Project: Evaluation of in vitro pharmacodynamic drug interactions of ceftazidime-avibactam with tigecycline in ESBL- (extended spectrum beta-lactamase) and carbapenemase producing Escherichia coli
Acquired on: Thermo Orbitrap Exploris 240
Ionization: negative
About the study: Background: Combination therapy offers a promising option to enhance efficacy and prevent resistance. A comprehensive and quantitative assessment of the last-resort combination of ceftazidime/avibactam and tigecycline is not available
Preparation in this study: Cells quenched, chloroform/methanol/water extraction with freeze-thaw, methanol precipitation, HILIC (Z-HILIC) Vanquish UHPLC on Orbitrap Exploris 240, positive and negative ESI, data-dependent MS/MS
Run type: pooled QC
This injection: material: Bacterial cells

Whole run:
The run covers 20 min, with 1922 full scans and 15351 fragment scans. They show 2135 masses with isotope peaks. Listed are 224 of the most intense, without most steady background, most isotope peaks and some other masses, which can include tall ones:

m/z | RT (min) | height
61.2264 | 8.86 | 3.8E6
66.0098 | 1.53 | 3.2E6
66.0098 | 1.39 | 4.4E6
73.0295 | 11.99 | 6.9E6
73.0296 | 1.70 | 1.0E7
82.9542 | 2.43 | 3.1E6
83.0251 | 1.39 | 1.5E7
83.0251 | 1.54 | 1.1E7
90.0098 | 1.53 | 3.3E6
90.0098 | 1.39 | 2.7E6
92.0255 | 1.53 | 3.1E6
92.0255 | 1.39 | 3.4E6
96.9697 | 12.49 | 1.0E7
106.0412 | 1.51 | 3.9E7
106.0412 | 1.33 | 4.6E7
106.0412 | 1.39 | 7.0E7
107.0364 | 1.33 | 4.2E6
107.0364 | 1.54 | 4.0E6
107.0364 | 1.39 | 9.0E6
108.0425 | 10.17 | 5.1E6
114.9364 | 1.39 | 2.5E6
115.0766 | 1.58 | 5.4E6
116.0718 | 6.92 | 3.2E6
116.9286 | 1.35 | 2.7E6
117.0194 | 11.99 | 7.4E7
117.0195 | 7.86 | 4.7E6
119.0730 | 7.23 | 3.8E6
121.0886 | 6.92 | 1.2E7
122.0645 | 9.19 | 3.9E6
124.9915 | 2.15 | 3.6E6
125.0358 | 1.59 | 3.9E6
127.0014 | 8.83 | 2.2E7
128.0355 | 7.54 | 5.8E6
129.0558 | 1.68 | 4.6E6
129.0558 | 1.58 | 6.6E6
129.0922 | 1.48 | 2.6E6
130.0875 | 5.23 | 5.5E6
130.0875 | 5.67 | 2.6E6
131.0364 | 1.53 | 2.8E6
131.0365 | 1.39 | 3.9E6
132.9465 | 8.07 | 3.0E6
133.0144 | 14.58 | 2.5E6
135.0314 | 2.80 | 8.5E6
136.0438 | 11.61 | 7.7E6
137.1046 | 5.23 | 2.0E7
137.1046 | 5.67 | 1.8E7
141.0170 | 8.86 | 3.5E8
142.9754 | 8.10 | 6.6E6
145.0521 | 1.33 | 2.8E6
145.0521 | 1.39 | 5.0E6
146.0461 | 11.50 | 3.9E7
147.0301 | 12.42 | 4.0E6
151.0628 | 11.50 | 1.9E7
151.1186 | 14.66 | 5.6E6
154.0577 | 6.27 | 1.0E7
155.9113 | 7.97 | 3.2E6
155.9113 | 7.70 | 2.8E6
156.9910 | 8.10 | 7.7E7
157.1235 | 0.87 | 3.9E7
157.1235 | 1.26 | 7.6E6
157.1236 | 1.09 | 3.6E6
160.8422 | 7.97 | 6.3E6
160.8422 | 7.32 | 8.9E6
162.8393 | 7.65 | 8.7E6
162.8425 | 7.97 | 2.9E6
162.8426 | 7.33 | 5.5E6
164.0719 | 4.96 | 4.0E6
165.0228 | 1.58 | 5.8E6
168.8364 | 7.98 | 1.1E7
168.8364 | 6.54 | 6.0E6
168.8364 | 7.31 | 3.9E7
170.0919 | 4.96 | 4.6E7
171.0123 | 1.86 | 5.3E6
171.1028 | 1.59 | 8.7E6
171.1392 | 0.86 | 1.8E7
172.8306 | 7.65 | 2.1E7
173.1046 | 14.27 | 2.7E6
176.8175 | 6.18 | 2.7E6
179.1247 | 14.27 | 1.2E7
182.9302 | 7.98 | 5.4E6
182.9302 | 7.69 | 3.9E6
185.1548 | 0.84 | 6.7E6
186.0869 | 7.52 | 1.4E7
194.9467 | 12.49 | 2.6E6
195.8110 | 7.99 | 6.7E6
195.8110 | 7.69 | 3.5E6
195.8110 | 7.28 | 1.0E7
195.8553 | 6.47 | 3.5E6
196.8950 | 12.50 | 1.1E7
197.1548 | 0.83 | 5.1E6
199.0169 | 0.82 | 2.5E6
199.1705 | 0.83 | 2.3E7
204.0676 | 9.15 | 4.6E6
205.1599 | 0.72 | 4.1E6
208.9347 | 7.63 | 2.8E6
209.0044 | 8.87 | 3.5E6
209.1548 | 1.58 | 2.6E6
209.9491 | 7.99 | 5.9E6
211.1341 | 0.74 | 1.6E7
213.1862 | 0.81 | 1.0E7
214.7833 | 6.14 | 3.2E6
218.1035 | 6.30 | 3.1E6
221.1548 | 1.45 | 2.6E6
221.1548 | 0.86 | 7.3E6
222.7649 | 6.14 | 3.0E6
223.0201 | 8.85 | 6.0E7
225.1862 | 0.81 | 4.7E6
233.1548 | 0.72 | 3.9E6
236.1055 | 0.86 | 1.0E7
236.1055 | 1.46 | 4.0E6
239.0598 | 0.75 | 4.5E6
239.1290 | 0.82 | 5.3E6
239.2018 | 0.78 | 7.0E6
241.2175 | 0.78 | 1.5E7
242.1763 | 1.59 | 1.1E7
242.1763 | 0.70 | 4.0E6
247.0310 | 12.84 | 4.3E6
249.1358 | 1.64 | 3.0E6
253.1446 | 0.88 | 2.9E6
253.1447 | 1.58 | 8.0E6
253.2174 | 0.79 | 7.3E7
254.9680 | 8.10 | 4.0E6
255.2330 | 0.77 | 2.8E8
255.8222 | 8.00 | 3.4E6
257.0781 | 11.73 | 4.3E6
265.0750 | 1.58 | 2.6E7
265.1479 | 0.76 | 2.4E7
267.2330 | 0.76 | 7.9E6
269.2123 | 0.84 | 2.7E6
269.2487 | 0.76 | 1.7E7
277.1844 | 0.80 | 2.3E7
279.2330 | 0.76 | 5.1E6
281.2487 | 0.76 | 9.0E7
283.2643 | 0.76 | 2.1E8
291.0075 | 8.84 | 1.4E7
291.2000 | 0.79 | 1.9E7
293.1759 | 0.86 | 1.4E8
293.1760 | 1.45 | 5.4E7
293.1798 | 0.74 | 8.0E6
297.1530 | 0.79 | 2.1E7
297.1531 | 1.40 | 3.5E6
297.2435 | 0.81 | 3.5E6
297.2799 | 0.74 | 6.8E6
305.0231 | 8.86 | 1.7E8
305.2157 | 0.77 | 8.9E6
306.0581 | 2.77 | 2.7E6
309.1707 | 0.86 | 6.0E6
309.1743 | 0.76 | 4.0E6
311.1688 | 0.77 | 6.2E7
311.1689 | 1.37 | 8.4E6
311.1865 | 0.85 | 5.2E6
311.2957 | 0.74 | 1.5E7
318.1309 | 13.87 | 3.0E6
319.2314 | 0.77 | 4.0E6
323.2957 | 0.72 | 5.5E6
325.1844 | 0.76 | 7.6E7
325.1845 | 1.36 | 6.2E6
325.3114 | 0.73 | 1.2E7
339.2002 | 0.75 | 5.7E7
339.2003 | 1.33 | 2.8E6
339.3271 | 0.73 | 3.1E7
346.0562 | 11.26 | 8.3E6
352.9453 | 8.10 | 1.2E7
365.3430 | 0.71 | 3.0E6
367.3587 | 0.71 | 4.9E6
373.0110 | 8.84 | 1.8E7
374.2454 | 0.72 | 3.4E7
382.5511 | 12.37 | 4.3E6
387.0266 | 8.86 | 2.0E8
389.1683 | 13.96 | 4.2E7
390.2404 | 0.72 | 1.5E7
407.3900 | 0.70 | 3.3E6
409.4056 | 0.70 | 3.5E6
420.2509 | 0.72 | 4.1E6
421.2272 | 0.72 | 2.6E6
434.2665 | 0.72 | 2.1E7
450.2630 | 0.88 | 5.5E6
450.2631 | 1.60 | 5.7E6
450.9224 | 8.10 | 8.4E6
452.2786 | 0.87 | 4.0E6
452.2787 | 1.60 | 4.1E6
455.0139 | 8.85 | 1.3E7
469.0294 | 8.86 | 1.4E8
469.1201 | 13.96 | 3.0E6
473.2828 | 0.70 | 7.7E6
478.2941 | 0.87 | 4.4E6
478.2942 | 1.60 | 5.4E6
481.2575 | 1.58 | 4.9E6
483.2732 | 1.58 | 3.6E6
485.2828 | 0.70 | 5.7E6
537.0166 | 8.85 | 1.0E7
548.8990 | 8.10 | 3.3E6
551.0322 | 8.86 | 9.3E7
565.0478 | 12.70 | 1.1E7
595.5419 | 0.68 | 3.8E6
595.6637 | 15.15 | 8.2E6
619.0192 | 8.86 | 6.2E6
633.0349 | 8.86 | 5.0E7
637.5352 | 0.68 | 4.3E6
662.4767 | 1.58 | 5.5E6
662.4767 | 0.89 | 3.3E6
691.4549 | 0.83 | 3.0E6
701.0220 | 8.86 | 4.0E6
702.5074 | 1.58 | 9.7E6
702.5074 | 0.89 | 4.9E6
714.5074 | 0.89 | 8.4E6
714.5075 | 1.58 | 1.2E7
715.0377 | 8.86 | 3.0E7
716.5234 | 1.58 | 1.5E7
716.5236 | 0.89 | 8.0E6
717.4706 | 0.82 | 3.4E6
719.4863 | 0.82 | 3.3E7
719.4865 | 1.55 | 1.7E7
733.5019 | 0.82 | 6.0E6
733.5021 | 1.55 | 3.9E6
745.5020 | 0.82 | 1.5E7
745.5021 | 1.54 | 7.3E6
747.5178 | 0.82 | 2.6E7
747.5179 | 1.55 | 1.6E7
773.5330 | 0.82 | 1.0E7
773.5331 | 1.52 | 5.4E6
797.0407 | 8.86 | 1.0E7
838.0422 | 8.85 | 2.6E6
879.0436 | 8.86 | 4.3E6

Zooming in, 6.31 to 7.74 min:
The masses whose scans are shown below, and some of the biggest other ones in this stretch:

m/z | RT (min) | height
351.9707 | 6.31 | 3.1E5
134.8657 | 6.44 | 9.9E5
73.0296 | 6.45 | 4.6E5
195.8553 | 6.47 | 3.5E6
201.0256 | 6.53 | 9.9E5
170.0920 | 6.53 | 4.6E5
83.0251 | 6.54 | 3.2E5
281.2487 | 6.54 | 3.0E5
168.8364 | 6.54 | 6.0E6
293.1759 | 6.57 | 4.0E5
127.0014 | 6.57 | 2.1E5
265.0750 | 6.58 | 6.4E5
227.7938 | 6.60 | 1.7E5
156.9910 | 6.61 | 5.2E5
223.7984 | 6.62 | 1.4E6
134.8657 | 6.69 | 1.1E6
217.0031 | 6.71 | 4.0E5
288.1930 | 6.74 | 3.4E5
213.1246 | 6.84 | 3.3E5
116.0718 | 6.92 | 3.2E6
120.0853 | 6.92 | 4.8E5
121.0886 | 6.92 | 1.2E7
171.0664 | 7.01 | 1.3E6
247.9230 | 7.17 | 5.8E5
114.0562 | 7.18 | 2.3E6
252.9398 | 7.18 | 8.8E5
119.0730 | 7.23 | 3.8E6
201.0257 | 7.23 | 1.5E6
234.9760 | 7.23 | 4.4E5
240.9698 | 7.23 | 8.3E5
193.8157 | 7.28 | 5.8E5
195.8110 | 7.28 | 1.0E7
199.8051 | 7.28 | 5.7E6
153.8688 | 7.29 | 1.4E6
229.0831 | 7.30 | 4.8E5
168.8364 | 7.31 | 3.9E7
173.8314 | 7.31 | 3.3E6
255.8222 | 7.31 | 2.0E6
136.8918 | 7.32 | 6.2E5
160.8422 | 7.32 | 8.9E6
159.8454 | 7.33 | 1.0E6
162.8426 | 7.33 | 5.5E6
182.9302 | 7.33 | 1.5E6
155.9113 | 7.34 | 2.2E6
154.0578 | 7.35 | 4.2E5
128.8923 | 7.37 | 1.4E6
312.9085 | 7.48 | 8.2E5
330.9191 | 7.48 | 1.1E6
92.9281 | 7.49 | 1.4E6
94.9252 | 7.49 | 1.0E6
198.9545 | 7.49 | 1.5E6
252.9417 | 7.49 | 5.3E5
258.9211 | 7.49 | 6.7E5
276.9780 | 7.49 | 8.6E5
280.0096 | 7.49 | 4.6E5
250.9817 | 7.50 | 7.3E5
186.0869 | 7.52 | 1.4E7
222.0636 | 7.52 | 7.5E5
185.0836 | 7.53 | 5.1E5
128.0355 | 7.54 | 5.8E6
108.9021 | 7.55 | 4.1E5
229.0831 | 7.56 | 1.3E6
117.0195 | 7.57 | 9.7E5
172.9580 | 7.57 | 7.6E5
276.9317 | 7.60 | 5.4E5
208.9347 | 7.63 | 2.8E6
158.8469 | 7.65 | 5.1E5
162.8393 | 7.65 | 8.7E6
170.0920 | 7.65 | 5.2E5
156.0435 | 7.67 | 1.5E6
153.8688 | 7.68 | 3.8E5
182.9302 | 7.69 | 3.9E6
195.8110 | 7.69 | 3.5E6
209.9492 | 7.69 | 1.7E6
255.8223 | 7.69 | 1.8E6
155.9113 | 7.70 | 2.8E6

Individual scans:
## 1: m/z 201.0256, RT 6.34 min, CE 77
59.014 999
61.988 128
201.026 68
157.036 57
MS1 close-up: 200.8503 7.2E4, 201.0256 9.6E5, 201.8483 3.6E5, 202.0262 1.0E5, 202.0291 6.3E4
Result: Formula candidates: C5H13O4S2- 0.10.

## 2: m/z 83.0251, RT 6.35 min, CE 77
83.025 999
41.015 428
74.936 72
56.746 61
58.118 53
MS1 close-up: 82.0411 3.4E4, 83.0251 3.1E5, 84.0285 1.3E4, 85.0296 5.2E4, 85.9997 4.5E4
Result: Likely formula C3H4N2O ([M-H]-, ion C3H3N2O-). A better scan would help confirm this.
Chance of each structure for C3H4N2O [M-H]-: 0.26 Cyanoacetamide, N#CCC(N)=O | 0.05 1,3-Dihydroimidazol-2-one, O=c1[nH]cc[nH]1 | 0.69 not listed

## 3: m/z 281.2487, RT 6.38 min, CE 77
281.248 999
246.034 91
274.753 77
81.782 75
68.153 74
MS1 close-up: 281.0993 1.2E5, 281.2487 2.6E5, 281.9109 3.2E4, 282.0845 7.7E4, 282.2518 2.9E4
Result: Composition C18H33O2-; not identified further. A better scan would help confirm this.

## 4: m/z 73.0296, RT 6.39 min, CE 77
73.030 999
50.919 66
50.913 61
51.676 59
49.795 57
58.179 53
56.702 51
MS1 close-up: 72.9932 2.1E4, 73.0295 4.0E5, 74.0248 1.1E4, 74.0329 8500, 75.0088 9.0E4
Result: Composition C3H5O2-; not identified further. A better scan would help confirm this.

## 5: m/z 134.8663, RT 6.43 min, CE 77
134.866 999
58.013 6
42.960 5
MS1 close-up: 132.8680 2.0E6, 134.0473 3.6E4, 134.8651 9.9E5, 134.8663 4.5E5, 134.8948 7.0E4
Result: Reads as inorganic or metal-containing ion. A better scan would help confirm this.

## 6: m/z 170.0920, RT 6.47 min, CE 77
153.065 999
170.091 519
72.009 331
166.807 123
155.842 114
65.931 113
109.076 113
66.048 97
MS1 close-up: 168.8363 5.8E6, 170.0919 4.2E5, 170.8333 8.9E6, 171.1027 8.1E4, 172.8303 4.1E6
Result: Mass differences fit NH3 to 153.065.

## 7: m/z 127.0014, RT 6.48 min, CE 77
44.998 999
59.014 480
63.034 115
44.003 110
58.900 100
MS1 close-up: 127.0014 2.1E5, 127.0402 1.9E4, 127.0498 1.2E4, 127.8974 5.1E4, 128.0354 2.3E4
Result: Probably not a sample metabolite as such: salt cluster ion, C3H4O4Na-. A better scan would help confirm this.

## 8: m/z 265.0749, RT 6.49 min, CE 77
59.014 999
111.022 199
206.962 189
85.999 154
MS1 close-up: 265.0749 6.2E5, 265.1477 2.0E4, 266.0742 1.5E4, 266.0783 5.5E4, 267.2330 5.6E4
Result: Likely formula C10H18O6S ([M-H]-, ion C10H17O6S-). A better scan would help confirm this.
Peaks: 59.014: C2H3O2-

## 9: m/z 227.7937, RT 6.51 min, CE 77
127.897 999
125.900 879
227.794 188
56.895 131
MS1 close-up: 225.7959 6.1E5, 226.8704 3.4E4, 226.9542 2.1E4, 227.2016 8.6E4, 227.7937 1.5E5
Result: Reads as inorganic or metal-containing ion. A better scan would help confirm this.

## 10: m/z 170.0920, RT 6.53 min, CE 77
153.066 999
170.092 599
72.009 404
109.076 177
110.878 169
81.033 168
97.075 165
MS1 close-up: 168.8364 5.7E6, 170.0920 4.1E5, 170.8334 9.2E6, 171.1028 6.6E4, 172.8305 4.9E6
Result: Mass differences fit NH3 to 153.066.

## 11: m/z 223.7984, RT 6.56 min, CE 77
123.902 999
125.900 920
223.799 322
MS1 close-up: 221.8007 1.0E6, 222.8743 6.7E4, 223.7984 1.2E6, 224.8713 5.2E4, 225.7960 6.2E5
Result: Reads as inorganic or metal-containing ion.

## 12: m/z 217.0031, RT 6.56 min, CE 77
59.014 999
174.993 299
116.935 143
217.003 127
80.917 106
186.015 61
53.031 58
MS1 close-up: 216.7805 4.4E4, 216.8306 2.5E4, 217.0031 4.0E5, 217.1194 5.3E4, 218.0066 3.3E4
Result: Formula candidates: C4H11O6P2- 0.12. Mass differences fit C2H2O to 174.993.

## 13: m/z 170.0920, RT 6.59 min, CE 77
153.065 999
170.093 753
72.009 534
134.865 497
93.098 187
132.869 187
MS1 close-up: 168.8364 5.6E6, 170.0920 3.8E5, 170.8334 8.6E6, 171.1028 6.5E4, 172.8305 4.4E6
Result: Mass differences fit NH3 to 153.065.

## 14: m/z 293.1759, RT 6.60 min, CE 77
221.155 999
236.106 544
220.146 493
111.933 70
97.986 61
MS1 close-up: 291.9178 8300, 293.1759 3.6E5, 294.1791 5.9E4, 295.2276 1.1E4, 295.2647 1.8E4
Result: Formula candidates: C17H25O4- 0.89. If right, neutral C15H22O2, [M+CH3COO]-.

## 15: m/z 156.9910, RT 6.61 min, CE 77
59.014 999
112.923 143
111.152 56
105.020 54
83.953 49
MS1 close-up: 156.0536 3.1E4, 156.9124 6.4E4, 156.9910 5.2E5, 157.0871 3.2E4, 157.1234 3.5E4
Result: Mass differences fit H3PO4 to 59.014.

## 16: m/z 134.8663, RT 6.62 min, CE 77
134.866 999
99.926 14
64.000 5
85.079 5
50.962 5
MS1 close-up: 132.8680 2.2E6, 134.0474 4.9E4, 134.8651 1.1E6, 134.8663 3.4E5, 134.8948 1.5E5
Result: Reads as inorganic or metal-containing ion. A better scan would help confirm this.

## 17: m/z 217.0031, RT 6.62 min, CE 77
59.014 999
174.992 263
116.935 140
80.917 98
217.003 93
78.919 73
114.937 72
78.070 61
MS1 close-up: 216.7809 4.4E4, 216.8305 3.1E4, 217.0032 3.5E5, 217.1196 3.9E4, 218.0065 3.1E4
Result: Tentative composition C4H9O8S-. Another ion of the same compound would help confirm this.
Peaks: 59.014: C2H3O2- loss of C2H6O6S | 174.992: C2H7O7S- loss of C2H2O | 217.003: precursor

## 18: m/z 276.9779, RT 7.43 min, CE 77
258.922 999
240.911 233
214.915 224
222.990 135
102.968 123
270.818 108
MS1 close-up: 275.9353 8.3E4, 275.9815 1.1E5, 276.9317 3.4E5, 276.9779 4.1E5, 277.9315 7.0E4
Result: Reads as inorganic or metal-containing ion.

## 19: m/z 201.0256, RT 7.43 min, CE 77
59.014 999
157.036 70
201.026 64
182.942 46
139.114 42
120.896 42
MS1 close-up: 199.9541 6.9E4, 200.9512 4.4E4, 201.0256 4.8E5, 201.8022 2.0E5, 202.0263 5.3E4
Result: Formula candidates: C5H13O4S2- 0.12.

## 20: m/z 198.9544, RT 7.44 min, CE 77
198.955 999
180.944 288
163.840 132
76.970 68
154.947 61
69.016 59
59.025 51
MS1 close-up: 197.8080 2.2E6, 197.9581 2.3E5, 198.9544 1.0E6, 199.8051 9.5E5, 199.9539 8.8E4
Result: Reads as inorganic or metal-containing ion.

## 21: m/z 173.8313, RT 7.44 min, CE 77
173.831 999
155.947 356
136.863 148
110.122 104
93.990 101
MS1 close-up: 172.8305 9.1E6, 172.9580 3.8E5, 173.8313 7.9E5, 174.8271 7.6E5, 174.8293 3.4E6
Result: Reads as inorganic or metal-containing ion.

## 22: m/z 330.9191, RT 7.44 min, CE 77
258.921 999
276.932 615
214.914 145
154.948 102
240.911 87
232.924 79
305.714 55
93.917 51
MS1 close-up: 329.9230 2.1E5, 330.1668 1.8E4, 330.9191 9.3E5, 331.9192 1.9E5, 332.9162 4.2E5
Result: Reads as inorganic or metal-containing ion.

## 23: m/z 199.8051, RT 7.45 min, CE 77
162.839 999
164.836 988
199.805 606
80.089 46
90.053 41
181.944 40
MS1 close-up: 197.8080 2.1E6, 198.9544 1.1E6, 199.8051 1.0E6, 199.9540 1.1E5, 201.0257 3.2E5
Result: Reads as inorganic or metal-containing ion.

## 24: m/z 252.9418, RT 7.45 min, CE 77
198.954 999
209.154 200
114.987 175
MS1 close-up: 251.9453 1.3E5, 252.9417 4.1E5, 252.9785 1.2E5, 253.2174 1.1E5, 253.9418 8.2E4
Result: Reads as inorganic or metal-containing ion. A better scan would help confirm this.

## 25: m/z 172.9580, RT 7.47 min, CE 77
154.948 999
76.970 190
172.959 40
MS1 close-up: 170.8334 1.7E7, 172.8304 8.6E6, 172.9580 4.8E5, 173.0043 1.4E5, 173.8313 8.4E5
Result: Reads as inorganic or metal-containing ion. A better scan would help confirm this. The spectrum may be mixed.

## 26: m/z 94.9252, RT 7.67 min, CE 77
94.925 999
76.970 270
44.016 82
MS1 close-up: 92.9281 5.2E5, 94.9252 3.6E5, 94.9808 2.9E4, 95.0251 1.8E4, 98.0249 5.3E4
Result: Reads as inorganic or metal-containing ion. A better scan would help confirm this.

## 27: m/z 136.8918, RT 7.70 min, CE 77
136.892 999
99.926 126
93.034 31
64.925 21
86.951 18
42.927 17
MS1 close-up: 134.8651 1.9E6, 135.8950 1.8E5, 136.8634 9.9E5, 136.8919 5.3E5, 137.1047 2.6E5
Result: Reads as inorganic or metal-containing ion. The spectrum may be mixed.

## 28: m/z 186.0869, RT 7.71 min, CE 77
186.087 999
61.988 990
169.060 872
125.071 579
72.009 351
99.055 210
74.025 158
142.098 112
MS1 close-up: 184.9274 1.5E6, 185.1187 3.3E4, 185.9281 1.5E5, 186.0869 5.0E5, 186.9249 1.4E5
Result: Mass differences fit NH3 to 169.060, CO2 to 142.098.

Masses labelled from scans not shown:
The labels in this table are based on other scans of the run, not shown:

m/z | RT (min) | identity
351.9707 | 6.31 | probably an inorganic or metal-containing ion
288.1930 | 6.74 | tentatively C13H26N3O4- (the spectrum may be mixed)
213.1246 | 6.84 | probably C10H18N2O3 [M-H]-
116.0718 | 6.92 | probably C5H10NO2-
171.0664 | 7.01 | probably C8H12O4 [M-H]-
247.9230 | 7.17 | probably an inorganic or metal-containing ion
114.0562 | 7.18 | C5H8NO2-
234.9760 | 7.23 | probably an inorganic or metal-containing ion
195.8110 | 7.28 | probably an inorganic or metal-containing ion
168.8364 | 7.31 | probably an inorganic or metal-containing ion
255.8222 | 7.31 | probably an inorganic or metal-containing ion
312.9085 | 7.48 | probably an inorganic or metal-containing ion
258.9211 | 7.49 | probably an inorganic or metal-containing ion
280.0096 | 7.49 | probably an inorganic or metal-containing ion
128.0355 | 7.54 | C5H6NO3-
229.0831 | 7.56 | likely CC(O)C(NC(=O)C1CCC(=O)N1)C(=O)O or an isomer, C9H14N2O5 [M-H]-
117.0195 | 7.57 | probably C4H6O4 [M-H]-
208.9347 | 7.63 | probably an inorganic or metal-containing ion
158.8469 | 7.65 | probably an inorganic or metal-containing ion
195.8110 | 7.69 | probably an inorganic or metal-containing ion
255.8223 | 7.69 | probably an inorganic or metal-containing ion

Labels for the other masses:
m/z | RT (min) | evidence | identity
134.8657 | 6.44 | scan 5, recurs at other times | probably an inorganic or metal-containing ion (perhaps background, or a peak's tail)
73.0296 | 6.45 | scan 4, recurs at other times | probably C3H5O2- (perhaps background, or a peak's tail)
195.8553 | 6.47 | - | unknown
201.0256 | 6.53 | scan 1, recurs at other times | unknown (perhaps background, or a peak's tail)
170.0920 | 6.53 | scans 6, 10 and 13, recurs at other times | unknown (perhaps background, or a peak's tail)
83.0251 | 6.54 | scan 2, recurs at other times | probably C3H4N2O [M-H]- (perhaps background, or a peak's tail)
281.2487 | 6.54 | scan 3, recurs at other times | probably C18H33O2- (perhaps background, or a peak's tail)
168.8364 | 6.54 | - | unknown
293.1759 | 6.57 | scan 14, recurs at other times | unknown (perhaps background, or a peak's tail)
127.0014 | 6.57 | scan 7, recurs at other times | probably a salt cluster ion (perhaps background, or a peak's tail)
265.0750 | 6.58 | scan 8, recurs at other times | probably C10H18O6S [M-H]- (perhaps background, or a peak's tail)
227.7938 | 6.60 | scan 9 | probably an inorganic or metal-containing ion
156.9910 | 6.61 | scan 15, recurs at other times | unknown (perhaps background, or a peak's tail)
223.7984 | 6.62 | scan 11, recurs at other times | probably an inorganic or metal-containing ion (perhaps background, or a peak's tail)
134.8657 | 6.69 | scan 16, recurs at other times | probably an inorganic or metal-containing ion (perhaps background, or a peak's tail)
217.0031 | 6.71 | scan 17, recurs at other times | tentatively C4H9O8S- (perhaps background, or a peak's tail)
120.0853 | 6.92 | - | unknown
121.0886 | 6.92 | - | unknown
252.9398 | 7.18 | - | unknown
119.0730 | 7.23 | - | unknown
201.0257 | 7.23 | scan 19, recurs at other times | unknown (perhaps background, or a peak's tail)
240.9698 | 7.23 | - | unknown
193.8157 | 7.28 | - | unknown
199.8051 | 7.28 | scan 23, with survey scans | probably an isotope peak of 197.8081
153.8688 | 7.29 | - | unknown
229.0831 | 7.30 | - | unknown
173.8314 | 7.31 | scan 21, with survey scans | probably an isotope peak of 170.8334
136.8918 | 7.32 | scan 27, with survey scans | probably an isotope peak of 134.8948
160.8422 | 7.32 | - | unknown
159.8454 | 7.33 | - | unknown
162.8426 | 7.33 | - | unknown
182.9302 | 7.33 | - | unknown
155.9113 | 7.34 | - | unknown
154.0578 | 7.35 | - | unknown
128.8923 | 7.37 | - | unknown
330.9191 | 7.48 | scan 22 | probably an inorganic or metal-containing ion
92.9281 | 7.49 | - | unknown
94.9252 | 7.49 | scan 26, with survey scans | probably an isotope peak of 92.9281
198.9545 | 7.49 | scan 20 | probably an inorganic or metal-containing ion
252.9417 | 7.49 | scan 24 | probably an inorganic or metal-containing ion
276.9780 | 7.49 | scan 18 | probably an inorganic or metal-containing ion
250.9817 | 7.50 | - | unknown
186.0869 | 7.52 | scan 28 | unknown
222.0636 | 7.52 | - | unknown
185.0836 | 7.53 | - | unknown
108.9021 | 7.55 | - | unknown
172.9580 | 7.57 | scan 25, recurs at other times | probably an inorganic or metal-containing ion (perhaps background, or a peak's tail)
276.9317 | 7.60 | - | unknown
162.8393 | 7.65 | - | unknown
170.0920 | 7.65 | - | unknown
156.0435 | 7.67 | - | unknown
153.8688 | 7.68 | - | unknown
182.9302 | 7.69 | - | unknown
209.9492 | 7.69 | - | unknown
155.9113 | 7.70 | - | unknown